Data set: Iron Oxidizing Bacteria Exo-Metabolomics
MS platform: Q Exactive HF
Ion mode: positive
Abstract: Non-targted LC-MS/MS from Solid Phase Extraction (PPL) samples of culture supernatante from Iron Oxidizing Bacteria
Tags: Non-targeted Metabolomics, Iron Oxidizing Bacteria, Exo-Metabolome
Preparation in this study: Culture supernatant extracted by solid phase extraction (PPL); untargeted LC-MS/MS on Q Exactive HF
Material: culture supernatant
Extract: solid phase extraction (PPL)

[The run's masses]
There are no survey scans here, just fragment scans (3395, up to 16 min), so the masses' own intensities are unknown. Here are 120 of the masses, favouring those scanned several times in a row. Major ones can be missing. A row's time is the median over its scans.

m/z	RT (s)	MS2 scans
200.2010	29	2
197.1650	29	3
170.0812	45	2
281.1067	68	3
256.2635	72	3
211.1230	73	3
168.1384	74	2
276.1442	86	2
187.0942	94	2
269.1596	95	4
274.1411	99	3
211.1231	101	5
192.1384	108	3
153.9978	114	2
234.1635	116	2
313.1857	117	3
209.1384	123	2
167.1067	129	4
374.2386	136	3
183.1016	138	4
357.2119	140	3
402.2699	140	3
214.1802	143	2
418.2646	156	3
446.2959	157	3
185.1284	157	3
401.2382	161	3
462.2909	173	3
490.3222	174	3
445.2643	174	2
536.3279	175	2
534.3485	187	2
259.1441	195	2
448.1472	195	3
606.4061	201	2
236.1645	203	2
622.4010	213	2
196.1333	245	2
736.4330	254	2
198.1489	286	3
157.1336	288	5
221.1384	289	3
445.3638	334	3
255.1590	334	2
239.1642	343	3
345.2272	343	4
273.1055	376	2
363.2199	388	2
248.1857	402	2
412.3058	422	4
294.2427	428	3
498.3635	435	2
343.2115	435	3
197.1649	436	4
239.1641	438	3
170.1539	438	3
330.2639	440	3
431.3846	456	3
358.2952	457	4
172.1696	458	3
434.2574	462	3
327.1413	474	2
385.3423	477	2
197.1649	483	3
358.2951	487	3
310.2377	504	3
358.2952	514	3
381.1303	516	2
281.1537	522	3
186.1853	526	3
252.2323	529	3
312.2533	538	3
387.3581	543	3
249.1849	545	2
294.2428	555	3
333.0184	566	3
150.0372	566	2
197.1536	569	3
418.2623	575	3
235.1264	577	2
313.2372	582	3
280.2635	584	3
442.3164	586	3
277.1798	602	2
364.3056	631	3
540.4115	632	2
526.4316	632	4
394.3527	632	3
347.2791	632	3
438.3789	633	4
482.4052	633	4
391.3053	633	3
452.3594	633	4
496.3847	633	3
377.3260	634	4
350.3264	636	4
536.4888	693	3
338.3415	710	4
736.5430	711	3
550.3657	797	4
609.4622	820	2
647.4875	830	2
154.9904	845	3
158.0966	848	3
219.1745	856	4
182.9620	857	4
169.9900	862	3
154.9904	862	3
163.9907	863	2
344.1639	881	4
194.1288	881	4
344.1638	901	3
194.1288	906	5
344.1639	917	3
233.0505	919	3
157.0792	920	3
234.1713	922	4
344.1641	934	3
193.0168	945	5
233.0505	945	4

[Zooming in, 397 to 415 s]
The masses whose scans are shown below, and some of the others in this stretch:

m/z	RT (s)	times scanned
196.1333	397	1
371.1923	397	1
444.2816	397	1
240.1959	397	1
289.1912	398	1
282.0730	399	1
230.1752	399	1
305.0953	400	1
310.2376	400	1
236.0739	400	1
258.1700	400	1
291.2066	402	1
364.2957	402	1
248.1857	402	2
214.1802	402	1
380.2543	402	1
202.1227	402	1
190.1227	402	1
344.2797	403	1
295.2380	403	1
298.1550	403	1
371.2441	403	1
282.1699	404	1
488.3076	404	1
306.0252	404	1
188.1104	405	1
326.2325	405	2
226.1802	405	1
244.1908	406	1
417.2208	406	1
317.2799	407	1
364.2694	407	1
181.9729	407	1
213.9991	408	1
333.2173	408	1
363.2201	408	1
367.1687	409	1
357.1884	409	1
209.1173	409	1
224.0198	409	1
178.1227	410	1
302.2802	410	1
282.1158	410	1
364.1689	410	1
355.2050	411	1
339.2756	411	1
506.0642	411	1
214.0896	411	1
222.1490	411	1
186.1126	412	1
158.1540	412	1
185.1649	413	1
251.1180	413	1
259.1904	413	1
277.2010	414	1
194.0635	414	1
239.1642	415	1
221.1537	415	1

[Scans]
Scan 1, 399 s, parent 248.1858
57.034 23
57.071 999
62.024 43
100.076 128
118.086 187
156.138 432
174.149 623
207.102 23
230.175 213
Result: Likely formula C12H25NO4 ([M+H]+, ion C12H26NO4+). (p = 0.99). Likely class: Glycerolipids.
Peak assignments:
57.071 C4H9+
62.024 CH4NO2+
100.076 C5H10NO+
118.086 C5H12NO2+
156.138 C9H18NO+
174.149 C9H20NO2+
230.175 C12H24NO3+

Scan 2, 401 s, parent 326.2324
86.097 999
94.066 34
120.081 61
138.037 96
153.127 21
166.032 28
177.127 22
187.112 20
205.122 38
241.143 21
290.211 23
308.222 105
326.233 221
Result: Composition C18H32NO4+; not identified further. (p = 0.99).
Peak assignments:
86.097 C5H12N+
120.081 C8H10N+
326.233 precursor

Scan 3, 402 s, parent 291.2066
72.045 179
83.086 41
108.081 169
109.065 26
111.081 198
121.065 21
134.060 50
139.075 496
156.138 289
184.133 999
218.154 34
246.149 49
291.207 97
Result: Likely formula C17H26N2O2 ([M+H]+, ion C17H27N2O2+). (p = 0.96).
Peak assignments:
72.045 C3H6NO+
83.086 C6H11+
108.081 C7H10N+
111.081 C7H11O+
134.060 C8H8NO+
139.075 C8H11O2+
156.138 C9H18NO+
184.133 C10H18NO2+
246.149 C15H20NO2+
291.207 precursor

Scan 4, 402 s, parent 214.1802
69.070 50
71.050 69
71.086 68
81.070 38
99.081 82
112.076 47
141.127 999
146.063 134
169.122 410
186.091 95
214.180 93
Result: Composition C12H24NO2+; not identified further. (p = 0.99).
Peak assignments:
69.070 C5H9+
71.050 C4H7O+
71.086 C5H11+
99.081 C6H11O+
112.076 C6H10NO+
141.127 C9H17O+
169.122 C10H17O2+
214.180 precursor

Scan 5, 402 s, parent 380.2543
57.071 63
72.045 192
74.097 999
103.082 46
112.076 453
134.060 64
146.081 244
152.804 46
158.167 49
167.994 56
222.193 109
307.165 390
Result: [M+H]+ of C20H33N3O4: Celiprolol, CCN(CC)C(=O)Nc1ccc(OCC(O)CNC(C)(C)C)c(C(C)=O)c1. (p = 0.92).
Peak assignments:
57.071 C4H9+
72.045 C3H6NO+
74.097 C4H12N+
112.076 C6H10NO+
134.060 C8H8NO+
146.081 C6H12NO3+
307.165 C16H23N2O4+
Candidates for C20H33N3O4 [M+H]+, with the chance of each:
Celiprolol, CCN(CC)C(=O)Nc1ccc(OCC(O)CNC(C)(C)C)c(C(C)=O)c1 (0.92)
something else (0.08)

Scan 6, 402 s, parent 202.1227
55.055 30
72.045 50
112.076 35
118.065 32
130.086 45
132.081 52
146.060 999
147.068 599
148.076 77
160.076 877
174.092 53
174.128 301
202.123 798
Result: Composition C13H16NO+; not identified further. (p = 0.96).
Peak assignments:
72.045 C3H6NO+
132.081 C9H10N+
146.060 C9H8NO+
147.068 C9H9NO+•
148.076 C9H10NO+
160.076 C10H10NO+
174.092 C11H12NO+
174.128 C12H16N+
202.123 precursor

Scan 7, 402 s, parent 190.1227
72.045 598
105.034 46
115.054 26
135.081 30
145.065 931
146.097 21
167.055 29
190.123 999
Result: Likely formula C12H15NO ([M+H]+, ion C12H16NO+). (p = 0.91).
Peak assignments:
72.045 C3H6NO+
105.034 C7H5O+
145.065 C10H9O+
190.123 precursor

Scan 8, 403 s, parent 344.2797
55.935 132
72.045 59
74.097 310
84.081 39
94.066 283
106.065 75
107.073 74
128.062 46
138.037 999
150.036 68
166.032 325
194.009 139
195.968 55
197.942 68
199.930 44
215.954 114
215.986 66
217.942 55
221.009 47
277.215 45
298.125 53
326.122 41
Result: Ion formula probably C19H38NO4+. Some main peaks are unassigned, so the spectrum may be mixed.

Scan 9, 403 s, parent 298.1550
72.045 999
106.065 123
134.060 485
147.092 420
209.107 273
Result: Likely formula C17H19N3O2 ([M+H]+, ion C17H20N3O2+). (p = 0.76).
Peak assignments:
72.045 C3H6NO+
106.065 C7H8N+
134.060 C8H8NO+
147.092 C9H11N2+
209.107 C14H13N2+
Candidates for C17H19N3O2 [M+H]+, with the chance of each:
CN(C)C(=O)N(C(=O)N(C)c1ccccc1)c1ccccc1 (in silico) (0.17)
something else (0.83)

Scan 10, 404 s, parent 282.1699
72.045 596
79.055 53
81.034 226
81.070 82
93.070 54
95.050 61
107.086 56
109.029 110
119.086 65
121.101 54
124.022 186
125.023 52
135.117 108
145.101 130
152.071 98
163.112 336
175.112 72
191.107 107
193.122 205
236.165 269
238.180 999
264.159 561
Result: Composition C15H24NO4+; not identified further. (p = 1.00).
Peak assignments:
72.045 C3H6NO+
79.055 C6H7+
81.034 C5H5O+
81.070 C6H9+
93.070 C7H9+
95.050 C6H7O+
107.086 C8H11+
109.029 C6H5O2+
119.086 C9H11+
121.101 C9H13+
135.117 C10H15+
145.101 C11H13+
152.071 C8H10NO2+
163.112 C11H15O+
175.112 C12H15O+
191.107 C12H15O2+
193.122 C12H17O2+
236.165 C14H22NO2+
238.180 C14H24NO2+
264.159 C15H22NO3+

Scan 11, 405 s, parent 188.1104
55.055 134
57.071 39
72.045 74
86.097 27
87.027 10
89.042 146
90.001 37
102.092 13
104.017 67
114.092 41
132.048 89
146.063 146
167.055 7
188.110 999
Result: Composition C9H18NOS+; not identified further. (p = 0.96).
Peak assignments:
55.055 C4H7+
57.071 C4H9+
72.045 C3H6NO+
86.097 C5H12N+
87.027 C4H7S+
89.042 C4H9S+
90.001 C2H4NOS+
102.092 C5H12NO+
104.017 C3H6NOS+
114.092 C6H12NO+
132.048 C5H10NOS+
146.063 C6H12NOS+
188.110 precursor

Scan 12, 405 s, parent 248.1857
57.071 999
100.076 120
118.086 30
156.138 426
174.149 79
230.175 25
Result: Likely formula C12H25NO4 ([M+H]+, ion C12H26NO4+). (p = 0.99). Likely class: Glycerolipids.
Peak assignments:
57.071 C4H9+
100.076 C5H10NO+
156.138 C9H18NO+
174.149 C9H20NO2+

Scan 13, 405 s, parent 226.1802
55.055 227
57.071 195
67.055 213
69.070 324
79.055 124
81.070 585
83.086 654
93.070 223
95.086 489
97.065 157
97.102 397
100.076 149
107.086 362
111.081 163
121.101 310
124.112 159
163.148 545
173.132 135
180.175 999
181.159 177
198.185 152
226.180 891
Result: Composition C13H24NO2+; not identified further. (p = 1.00).
Peak assignments:
55.055 C4H7+
57.071 C4H9+
67.055 C5H7+
69.070 C5H9+
79.055 C6H7+
81.070 C6H9+
83.086 C6H11+
93.070 C7H9+
95.086 C7H11+
97.065 C6H9O+
97.102 C7H13+
100.076 C5H10NO+
107.086 C8H11+
111.081 C7H11O+
121.101 C9H13+
124.112 C8H14N+
163.148 C12H19+
173.132 C13H17+
180.175 C12H22N+
181.159 C12H21O+
198.185 C12H24NO+
226.180 precursor
Candidates, with the chance of each:
13-amino-13-oxotridecanoic acid, NC(=O)CCCCCCCCCCCC(=O)O as [M+H-H2O]+ (in silico) (0.09)
azacyclotetradecane-2,14-dione, O=C1CCCCCCCCCCCC(=O)N1 as [M+H]+ (0.03)
12-(methylamino)-12-oxododecanoic acid, CNC(=O)CCCCCCCCCCC(=O)O as [M+H-H2O]+ (0.03)
something else (0.85)

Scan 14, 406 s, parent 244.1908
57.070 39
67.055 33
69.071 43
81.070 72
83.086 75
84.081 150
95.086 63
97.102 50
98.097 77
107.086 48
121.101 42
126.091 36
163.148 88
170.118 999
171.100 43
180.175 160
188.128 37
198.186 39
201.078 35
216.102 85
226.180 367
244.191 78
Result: Likely formula C13H25NO3 ([M+H]+, ion C13H26NO3+). (p = 0.83).
Peak assignments:
69.071 C5H9+
81.070 C6H9+
83.086 C6H11+
84.081 C5H10N+
95.086 C7H11+
97.102 C7H13+
98.097 C6H12N+
107.086 C8H11+
121.101 C9H13+
163.148 C12H19+
170.118 C9H16NO2+
180.175 C12H22N+
226.180 C13H24NO2+
244.191 precursor

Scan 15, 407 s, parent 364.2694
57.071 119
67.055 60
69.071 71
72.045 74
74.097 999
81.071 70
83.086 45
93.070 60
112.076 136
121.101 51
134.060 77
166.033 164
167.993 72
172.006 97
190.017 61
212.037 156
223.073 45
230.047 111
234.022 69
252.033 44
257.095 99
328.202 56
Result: Ion formula probably C18H38NO6+. (p = 0.69).
Peak assignments:
57.071 C4H9+
67.055 C5H7+
69.071 C5H9+
72.045 C3H6NO+
74.097 C4H12N+
81.071 C6H9+
83.086 C6H11+
93.070 C7H9+
112.076 C6H10NO+
121.101 C9H13+
134.060 C8H8NO+

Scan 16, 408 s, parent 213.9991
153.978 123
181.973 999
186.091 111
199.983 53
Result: Likely formula C8H7NO2S2 ([M+H]+, ion C8H8NO2S2+). (p = 0.81).
Peak assignments:
153.978 C6H4NS2+
181.973 C7H4NOS2+
199.983 C7H6NO2S2+

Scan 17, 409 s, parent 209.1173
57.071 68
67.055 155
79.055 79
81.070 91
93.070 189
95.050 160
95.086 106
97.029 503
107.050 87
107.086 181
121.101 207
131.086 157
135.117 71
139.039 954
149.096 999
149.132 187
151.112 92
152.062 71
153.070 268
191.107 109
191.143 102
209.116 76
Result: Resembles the [M+H-H2O]+ spectrum of Dihydrojasmonic Acid (CCCCCC1C(=O)CCC1CC(=O)O, m/z 195.1380); the precursor differs by +O -H2. That gives C12H17O3+. The link is tentative.
Peak assignments:
57.071 C4H9+
67.055 C5H7+
79.055 C6H7+
81.070 C6H9+
93.070 C7H9+
95.050 C6H7O+
95.086 C7H11+
97.029 C5H5O2+
107.050 C7H7O+
107.086 C8H11+
121.101 C9H13+
131.086 C10H11+
135.117 C10H15+
139.039 C7H7O3+
149.096 C10H13O+
151.112 C10H15O+
191.107 C12H15O2+
209.116 precursor

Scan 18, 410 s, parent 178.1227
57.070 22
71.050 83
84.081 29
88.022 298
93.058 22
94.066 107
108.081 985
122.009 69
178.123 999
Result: Likely formula C11H15NO ([M+H]+, ion C11H16NO+). (p = 0.97). Likely class: Benzene and substituted derivatives.
Peak assignments:
71.050 C4H7O+
94.066 C6H8N+
108.081 C7H10N+
178.123 precursor

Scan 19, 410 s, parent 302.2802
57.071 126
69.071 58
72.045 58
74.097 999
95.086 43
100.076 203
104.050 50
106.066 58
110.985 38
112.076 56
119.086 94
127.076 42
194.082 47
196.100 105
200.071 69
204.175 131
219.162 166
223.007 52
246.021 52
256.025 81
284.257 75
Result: Candidate ion formulas, none certain: C16H36N3O2+, score 0.20. By mass alone: 100.076 C5H10NO+, 74.097 C4H12N+, 69.071 C5H9+.

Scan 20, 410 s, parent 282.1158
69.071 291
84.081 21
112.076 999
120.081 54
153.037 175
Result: Likely formula C14H19NO3S ([M+H]+, ion C14H20NO3S+). (p = 0.95).
Peak assignments:
69.071 C5H9+
112.076 C6H10NO+
120.081 C8H10N+
153.037 C8H9OS+

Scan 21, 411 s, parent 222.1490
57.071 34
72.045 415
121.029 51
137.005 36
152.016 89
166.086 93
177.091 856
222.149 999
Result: Composition C13H20NO2+; not identified further. (p = 1.00). Likely class: Benzene and substituted derivatives.
Peak assignments:
57.071 C4H9+
72.045 C3H6NO+
121.029 C7H5O2+
166.086 C9H12NO2+
177.091 C11H13O2+
222.149 precursor

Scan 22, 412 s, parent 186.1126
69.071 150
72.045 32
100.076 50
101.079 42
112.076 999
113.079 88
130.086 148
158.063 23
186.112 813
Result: Likely formula C9H15NO3 ([M+H]+, ion C9H16NO3+). (p = 0.86).
Peak assignments:
69.071 C5H9+
100.076 C5H10NO+
112.076 C6H10NO+
130.086 C6H12NO2+
186.112 precursor

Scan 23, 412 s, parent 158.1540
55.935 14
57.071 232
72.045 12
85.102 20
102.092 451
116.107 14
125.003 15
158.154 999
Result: Likely formula C9H19NO ([M+H]+, ion C9H20NO+). (p = 0.96).
Peak assignments:
57.071 C4H9+
85.102 C6H13+
102.092 C5H12NO+
158.154 precursor

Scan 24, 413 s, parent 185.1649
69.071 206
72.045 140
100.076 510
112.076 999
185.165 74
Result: Composition C10H21N2O+; not identified further. (p = 0.99).
Peak assignments:
69.071 C5H9+
72.045 C3H6NO+
100.076 C5H10NO+
112.076 C6H10NO+
185.165 precursor

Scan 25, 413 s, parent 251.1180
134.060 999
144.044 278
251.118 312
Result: Likely formula C16H14N2O ([M+H]+, ion C16H15N2O+). (p = 0.99).
Peak assignments:
134.060 C8H8NO+
144.044 C9H6NO+
251.118 precursor
Candidates for C16H14N2O [M+H]+, with the chance of each:
1H-indol-3-yl-[4-(methylamino)phenyl]methanone, CNc1ccc(C(=O)c2c[nH]c3ccccc23)cc1 (0.26)
something else (0.74)

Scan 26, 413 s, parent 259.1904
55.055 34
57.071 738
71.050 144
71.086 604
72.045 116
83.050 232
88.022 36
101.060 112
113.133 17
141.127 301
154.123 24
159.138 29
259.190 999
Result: Composition C14H27O4+; not identified further. (p = 1.00). Likely class: Fatty Acyls.
Peak assignments:
55.055 C4H7+
57.071 C4H9+
71.050 C4H7O+
71.086 C5H11+
83.050 C5H7O+
101.060 C5H9O2+
141.127 C9H17O+
259.190 precursor

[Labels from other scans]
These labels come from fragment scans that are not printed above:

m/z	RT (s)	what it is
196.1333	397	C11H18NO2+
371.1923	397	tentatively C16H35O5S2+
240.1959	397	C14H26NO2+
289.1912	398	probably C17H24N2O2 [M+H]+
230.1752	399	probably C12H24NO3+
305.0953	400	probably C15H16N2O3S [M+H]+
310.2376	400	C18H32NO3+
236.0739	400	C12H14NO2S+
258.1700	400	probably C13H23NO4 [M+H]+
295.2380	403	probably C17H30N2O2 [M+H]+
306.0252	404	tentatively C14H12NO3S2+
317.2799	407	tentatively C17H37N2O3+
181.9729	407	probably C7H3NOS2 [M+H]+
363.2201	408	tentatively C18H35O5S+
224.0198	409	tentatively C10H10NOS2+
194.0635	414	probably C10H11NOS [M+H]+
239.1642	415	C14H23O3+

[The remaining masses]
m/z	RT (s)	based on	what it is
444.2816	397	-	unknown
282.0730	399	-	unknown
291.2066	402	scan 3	probably C17H26N2O2 [M+H]+
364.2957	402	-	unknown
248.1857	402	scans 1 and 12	probably C12H25NO4 [M+H]+
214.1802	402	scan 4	C12H24NO2+
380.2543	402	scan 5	Celiprolol, C20H33N3O4 [M+H]+
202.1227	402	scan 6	C13H16NO+
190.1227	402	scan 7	probably C12H15NO [M+H]+
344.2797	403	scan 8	tentatively C19H38NO4+ (the spectrum may be mixed)
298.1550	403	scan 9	probably C17H19N3O2 [M+H]+
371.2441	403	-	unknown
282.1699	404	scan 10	C15H24NO4+
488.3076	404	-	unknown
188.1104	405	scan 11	C9H18NOS+
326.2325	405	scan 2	C18H32NO4+
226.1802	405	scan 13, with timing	probably [M+H-H2O]+ of the molecule that gives 244.1908 (C13H25NO3)
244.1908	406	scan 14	probably C13H25NO3 [M+H]+
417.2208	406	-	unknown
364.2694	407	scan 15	tentatively C18H38NO6+
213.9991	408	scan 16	probably C8H7NO2S2 [M+H]+
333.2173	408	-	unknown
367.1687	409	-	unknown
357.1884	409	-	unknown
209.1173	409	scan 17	C12H17O3+
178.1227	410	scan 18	probably C11H15NO [M+H]+
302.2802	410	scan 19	unknown
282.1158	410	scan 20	probably C14H19NO3S [M+H]+
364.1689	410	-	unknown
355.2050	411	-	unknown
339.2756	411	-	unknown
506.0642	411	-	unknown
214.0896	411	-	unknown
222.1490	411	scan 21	C13H20NO2+
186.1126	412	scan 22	probably C9H15NO3 [M+H]+
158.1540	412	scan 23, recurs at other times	probably C9H19NO [M+H]+ (perhaps background, or a peak's tail)
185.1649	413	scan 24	C10H21N2O+
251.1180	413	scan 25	probably C16H14N2O [M+H]+
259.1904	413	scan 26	C14H27O4+
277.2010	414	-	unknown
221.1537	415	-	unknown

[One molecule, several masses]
- At 406 s, 2 masses probably come from one molecule, C13H25NO3: 244.1908 [M+H]+ and 226.1802 [M+H-H2O]+.